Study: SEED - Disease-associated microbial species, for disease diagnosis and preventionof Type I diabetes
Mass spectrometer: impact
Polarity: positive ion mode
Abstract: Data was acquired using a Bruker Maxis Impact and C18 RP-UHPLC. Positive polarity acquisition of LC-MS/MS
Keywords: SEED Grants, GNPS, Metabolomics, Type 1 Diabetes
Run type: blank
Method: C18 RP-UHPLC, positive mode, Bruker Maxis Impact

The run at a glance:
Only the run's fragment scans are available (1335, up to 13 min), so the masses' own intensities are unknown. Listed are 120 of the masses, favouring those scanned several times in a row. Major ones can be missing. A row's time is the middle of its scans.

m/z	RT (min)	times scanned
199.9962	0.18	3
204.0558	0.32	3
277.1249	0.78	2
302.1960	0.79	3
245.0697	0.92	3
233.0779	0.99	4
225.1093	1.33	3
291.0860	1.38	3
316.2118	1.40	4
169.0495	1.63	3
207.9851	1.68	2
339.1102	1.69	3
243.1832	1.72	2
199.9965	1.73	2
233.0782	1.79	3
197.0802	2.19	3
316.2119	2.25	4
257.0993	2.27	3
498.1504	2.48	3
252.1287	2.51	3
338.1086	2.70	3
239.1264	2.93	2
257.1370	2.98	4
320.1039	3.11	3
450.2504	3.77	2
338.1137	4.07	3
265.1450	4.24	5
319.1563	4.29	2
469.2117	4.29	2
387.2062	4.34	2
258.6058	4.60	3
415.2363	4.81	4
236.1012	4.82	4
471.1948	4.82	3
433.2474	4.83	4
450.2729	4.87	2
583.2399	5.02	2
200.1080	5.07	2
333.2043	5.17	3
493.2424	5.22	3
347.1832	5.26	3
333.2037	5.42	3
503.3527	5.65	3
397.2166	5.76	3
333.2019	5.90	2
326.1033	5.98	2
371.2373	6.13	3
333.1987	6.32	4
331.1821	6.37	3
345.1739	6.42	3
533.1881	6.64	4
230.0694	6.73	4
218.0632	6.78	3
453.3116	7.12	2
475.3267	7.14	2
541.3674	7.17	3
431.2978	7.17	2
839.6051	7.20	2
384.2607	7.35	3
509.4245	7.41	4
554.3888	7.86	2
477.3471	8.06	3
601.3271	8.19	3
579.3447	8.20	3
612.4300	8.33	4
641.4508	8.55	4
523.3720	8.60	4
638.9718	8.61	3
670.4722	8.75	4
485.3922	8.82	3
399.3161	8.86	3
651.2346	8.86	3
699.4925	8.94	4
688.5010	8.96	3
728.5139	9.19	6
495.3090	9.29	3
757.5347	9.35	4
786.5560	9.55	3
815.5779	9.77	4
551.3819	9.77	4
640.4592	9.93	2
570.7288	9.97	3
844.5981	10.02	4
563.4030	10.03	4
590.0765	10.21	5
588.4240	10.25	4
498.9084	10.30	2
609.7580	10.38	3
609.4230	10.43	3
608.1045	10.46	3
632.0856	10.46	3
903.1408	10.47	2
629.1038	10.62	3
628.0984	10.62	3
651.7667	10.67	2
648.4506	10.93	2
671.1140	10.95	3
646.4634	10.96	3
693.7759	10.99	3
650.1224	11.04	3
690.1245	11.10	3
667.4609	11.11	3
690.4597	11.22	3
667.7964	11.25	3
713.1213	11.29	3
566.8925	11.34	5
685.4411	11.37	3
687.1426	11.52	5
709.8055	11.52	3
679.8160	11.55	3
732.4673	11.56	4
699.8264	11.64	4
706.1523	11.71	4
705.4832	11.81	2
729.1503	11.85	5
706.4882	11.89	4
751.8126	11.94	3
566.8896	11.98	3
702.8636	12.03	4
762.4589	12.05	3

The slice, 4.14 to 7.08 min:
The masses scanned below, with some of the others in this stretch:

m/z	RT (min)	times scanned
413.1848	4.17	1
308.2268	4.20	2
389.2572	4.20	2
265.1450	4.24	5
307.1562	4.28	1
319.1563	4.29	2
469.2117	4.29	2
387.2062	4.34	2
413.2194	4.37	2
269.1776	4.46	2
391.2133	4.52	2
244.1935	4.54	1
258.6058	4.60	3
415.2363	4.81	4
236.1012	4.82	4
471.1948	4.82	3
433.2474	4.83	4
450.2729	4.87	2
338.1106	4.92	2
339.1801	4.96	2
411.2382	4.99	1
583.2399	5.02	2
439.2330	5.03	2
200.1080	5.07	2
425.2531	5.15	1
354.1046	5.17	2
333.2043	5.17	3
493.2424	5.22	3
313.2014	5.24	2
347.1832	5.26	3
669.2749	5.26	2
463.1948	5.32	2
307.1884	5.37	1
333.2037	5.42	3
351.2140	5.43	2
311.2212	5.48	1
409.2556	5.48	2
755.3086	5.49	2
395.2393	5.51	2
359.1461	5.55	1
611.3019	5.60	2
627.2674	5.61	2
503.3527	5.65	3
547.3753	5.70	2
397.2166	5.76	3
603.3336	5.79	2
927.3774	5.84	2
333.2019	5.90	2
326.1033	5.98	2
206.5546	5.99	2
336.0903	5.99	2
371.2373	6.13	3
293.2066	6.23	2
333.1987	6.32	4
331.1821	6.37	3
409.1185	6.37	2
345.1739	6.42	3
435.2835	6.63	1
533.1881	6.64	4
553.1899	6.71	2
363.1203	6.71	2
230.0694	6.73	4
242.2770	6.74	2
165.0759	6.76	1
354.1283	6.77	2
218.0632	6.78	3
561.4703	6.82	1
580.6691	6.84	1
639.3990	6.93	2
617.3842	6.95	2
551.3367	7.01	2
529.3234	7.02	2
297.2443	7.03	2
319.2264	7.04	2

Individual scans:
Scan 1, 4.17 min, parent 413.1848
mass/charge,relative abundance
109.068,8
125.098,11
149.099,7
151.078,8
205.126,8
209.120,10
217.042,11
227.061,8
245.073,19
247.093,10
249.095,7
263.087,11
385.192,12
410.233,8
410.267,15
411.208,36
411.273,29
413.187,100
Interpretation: Precursor loses CO to 385.192. By mass alone: 125.098 C8H13O+.

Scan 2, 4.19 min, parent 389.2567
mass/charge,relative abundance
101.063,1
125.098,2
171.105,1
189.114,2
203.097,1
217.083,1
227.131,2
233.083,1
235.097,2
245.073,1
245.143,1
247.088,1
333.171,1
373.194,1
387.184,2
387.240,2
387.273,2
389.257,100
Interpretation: By mass alone: 125.098 C8H13O+.

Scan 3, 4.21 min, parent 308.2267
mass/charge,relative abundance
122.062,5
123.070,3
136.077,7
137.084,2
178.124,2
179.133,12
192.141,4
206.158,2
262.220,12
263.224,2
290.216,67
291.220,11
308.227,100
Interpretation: Precursor loses H2O to 290.216, CH2O2 to 262.220. Formula candidates: C15H34NO3S+ 0.09.

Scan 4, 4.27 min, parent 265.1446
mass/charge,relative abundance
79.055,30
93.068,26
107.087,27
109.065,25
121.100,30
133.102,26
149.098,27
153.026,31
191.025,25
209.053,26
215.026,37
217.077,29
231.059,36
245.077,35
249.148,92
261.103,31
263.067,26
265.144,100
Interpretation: Tentative composition C15H21O4+. Some main peaks are unassigned, so the spectrum may be mixed.

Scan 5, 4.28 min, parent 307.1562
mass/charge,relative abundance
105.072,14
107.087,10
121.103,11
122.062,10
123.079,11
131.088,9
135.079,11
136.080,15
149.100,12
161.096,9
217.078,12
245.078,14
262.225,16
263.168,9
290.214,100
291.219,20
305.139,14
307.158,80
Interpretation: Tentative composition C17H23O5+. Possibly formed in the source. Some main peaks are unassigned, so the spectrum may be mixed.

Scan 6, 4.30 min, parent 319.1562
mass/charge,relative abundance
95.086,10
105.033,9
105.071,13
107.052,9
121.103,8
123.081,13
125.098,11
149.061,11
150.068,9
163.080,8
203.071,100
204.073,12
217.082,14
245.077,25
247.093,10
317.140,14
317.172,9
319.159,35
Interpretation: Tentative composition C18H23O5+. Estimated probability 0.59.
Assigned peaks: m/z 95.086 C7H11+; m/z 105.033 C7H5O+; m/z 105.071 C8H9+; m/z 121.103 C9H13+; m/z 123.081 C8H11O+; m/z 125.098 C8H13O+; m/z 149.061 C9H9O2+; m/z 203.071 C12H11O3+

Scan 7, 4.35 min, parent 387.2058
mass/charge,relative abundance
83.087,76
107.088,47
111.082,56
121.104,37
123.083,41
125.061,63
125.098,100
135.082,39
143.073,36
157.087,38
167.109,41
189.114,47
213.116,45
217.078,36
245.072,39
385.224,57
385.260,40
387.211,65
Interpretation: By mass alone: 125.098 C8H13O+, 125.061 C7H9O2+, 83.087 C6H11+.

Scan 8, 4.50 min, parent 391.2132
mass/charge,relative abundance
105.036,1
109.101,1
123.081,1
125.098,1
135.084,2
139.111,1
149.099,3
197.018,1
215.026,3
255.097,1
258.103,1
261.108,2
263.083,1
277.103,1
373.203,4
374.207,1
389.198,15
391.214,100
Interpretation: Tentative composition C20H32NaO6+. This scan alone may not settle the call.

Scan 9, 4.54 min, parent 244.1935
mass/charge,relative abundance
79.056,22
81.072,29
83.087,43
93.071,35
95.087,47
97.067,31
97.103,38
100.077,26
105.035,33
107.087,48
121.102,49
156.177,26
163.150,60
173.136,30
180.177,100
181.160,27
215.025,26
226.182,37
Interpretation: Precursor loses H2O to 226.182, CH2O2 + H2O to 180.177. Formula candidates: C13H26NO3+ 0.76. Top candidate: [M+H]+ of C13H25NO3. Assuming C13H26NO3+: fragments: 226.182 C13H24NO2+, 181.160 C12H21O+, 180.177 C12H22N+, 163.150 C12H19+, 121.102 C9H13+, 107.087 C8H11+, 105.035 C7H5O+, 100.077 C5H10NO+, 97.103 C7H13+, 95.087 C7H11+, 93.071 C7H9+, 83.087 C6H11+, 81.072 C6H9+.

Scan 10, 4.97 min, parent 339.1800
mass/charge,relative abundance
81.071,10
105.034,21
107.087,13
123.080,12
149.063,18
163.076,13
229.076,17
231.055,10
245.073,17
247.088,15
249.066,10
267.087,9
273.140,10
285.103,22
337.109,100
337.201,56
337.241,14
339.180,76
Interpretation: By mass alone: 107.087 C8H11+, 81.071 C6H9+.

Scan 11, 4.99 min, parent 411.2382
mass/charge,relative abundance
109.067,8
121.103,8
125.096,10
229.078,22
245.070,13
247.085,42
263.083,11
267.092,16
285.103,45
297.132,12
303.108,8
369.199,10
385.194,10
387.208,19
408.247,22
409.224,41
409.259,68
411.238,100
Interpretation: By mass alone: 121.103 C9H13+.

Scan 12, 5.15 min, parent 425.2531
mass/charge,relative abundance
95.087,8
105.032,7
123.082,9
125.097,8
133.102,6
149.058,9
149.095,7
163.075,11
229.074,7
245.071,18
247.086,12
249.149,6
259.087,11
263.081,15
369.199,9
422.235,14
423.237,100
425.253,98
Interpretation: Tentative composition C23H37O7+.

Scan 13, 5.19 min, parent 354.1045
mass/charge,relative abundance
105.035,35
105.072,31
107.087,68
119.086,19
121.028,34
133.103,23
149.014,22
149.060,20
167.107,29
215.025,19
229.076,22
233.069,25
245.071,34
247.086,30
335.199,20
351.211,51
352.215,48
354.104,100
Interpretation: By mass alone: 107.087 C8H11+.

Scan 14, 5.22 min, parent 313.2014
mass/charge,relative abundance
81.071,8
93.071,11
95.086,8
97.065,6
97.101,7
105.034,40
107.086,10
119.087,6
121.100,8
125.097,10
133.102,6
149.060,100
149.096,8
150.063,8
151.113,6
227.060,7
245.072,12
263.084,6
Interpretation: Ion C17H29O5+, likely [M+H]+ of C17H28O5; structure open. Estimated probability 0.76.
Assigned peaks: m/z 81.071 C6H9+; m/z 93.071 C7H9+; m/z 95.086 C7H11+; m/z 97.065 C6H9O+; m/z 97.101 C7H13+; m/z 105.034 C7H5O+; m/z 107.086 C8H11+; m/z 119.087 C9H11+; m/z 121.100 C9H13+; m/z 125.097 C8H13O+; m/z 133.102 C10H13+; m/z 149.060 C9H9O2+; m/z 149.096 C10H13O+; m/z 151.113 C10H15O+

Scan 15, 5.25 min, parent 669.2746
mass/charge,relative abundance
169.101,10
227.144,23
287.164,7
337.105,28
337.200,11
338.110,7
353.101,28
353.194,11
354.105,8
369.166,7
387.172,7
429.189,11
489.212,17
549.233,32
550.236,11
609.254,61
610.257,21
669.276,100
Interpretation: Tentative composition C30H46NaO15+. Estimated probability 0.69.
Assigned peaks: m/z 169.101 C13H13+; m/z 227.144 C16H19O+; m/z 369.166 C20H26NaO5+; m/z 429.189 C22H30NaO7+; m/z 489.212 C24H34NaO9+; m/z 669.276 C30H46NaO15+ precursor

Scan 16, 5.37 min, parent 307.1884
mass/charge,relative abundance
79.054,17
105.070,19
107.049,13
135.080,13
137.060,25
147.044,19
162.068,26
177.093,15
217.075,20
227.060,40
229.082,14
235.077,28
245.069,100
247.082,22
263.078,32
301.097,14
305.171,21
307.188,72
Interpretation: No annotation.

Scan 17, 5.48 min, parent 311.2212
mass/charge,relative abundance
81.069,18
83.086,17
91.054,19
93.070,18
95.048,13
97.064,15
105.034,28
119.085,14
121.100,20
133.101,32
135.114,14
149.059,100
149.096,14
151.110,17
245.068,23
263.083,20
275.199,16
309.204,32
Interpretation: [M+H]+ of C18H30O4; best candidate, uncertain: Sterebin A, CC(=O)C=CC1C(C)(O)C(O)C(O)C2C(C)(C)CCCC21C. Estimated probability 0.52.
Assigned peaks: m/z 81.069 C6H9+; m/z 83.086 C6H11+; m/z 91.054 C7H7+; m/z 93.070 C7H9+; m/z 95.048 C6H7O+; m/z 97.064 C6H9O+; m/z 105.034 C7H5O+; m/z 119.085 C9H11+; m/z 121.100 C9H13+; m/z 133.101 C10H13+; m/z 149.059 C9H9O2+; m/z 149.096 C10H13O+; m/z 151.110 C10H15O+; m/z 275.199 C18H27O2+ (loss of 2 H2O)
Structure candidates for C18H30O4 [M+H]+, most likely first: Sterebin A, CC(=O)C=CC1C(C)(O)C(O)C(O)C2C(C)(C)CCCC21C 0.52; other 0.48

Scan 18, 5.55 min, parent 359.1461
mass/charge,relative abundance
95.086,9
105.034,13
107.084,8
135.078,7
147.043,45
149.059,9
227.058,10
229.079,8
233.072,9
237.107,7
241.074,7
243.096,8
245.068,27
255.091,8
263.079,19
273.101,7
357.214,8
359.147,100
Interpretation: By mass alone: 95.086 C7H11+.

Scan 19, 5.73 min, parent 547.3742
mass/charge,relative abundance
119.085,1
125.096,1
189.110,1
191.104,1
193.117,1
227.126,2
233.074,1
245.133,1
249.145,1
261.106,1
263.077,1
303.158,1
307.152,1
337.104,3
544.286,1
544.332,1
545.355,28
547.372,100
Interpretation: Formula candidates: C31H51N2O6+ 0.11.

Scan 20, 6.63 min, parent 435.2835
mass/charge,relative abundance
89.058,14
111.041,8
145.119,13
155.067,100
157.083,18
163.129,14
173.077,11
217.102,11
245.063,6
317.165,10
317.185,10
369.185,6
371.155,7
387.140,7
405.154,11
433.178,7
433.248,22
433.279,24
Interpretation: By mass alone: 89.058 C4H9O2+.

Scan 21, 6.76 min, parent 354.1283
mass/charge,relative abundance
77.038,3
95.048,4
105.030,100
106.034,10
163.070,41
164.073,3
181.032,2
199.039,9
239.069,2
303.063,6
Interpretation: Tentative composition C18H21NNaO5+. This ion alone may not settle the call. Estimated probability 0.87.
Assigned peaks: m/z 105.030 C5H6NaO+; m/z 199.039 C12H7O3+

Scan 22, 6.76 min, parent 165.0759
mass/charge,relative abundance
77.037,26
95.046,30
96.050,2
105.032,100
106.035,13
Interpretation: Formula candidates: C7H9N4O+ 0.28.

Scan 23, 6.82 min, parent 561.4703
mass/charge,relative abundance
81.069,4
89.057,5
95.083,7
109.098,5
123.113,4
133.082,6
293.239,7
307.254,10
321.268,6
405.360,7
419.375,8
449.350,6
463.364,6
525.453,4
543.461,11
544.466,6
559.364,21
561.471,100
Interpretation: Precursor loses H2O to 543.461, 2 H2O to 525.453.

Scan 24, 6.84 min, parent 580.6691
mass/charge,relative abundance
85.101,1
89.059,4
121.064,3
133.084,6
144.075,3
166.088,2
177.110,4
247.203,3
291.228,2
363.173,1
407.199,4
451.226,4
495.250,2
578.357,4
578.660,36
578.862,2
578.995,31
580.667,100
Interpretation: By mass alone: 144.075 C5H10N3O2+, 89.059 C4H9O2+.

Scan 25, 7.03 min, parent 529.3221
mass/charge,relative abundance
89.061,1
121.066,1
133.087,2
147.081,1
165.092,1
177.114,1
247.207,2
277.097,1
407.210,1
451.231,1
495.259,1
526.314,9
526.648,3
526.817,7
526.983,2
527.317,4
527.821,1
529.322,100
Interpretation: Tentative composition C26H51NaO7P+. This ion alone may not settle the call.

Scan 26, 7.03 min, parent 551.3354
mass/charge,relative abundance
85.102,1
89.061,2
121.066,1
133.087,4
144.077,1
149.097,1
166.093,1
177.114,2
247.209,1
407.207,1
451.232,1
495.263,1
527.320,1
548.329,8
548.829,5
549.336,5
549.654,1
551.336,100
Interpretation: By mass alone: 89.061 C4H9O2+, 85.102 C6H13+. Commonly read as 89.061 (polyethylene glycol unit), though other structures fit.

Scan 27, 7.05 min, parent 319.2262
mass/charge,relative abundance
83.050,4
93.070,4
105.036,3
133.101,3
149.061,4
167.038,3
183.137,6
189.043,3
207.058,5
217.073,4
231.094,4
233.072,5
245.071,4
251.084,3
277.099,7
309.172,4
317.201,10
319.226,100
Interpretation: The ion is C18H32NaO3+. This ion alone may not settle the call.

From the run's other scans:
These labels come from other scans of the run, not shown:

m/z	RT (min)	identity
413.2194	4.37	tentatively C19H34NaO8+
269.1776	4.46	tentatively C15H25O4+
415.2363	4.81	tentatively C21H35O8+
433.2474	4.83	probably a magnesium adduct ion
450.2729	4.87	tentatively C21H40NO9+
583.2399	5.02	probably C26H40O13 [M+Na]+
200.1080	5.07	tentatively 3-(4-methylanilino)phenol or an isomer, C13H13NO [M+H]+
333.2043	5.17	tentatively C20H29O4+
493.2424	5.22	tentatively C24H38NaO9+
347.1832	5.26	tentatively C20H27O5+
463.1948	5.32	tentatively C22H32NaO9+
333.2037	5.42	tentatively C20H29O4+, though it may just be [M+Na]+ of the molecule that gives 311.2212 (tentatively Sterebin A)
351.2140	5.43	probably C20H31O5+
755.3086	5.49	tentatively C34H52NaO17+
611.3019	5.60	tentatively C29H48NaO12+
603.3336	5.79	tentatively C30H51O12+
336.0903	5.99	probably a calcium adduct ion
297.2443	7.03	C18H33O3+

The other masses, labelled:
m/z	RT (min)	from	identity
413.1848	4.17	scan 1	unknown
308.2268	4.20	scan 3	unknown
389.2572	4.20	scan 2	unknown
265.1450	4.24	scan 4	tentatively C15H21O4+ (the spectrum may be mixed)
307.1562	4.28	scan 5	tentatively C17H23O5+ (the spectrum may be mixed)
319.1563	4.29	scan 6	tentatively C18H23O5+
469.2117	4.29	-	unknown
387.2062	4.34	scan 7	unknown
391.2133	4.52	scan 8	tentatively C20H32NaO6+
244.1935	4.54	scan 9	unknown
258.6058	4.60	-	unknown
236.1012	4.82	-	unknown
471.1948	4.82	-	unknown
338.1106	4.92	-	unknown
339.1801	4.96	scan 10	unknown
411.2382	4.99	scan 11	unknown
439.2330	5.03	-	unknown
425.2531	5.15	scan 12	tentatively C23H37O7+
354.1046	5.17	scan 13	unknown
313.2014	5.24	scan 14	probably C17H28O5 [M+H]+
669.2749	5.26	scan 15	tentatively C30H46NaO15+
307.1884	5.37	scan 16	unknown
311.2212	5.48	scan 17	tentatively Sterebin A, C18H30O4 [M+H]+
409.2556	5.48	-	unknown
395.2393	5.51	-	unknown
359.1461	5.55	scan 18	unknown
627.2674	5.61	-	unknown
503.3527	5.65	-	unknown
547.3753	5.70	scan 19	unknown
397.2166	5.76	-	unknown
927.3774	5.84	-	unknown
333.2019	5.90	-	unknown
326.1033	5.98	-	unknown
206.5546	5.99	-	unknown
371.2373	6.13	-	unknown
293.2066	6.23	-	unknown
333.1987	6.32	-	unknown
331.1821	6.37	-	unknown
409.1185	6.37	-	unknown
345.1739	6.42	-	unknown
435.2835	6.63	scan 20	unknown
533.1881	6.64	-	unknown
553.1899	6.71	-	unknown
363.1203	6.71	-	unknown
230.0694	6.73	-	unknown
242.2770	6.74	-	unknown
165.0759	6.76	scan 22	unknown
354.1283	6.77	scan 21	tentatively C18H21NNaO5+
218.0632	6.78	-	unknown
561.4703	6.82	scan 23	unknown
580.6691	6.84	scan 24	unknown
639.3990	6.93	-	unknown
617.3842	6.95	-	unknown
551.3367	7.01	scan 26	unknown
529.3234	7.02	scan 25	tentatively C26H51NaO7P+
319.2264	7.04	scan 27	probably C18H32NaO3+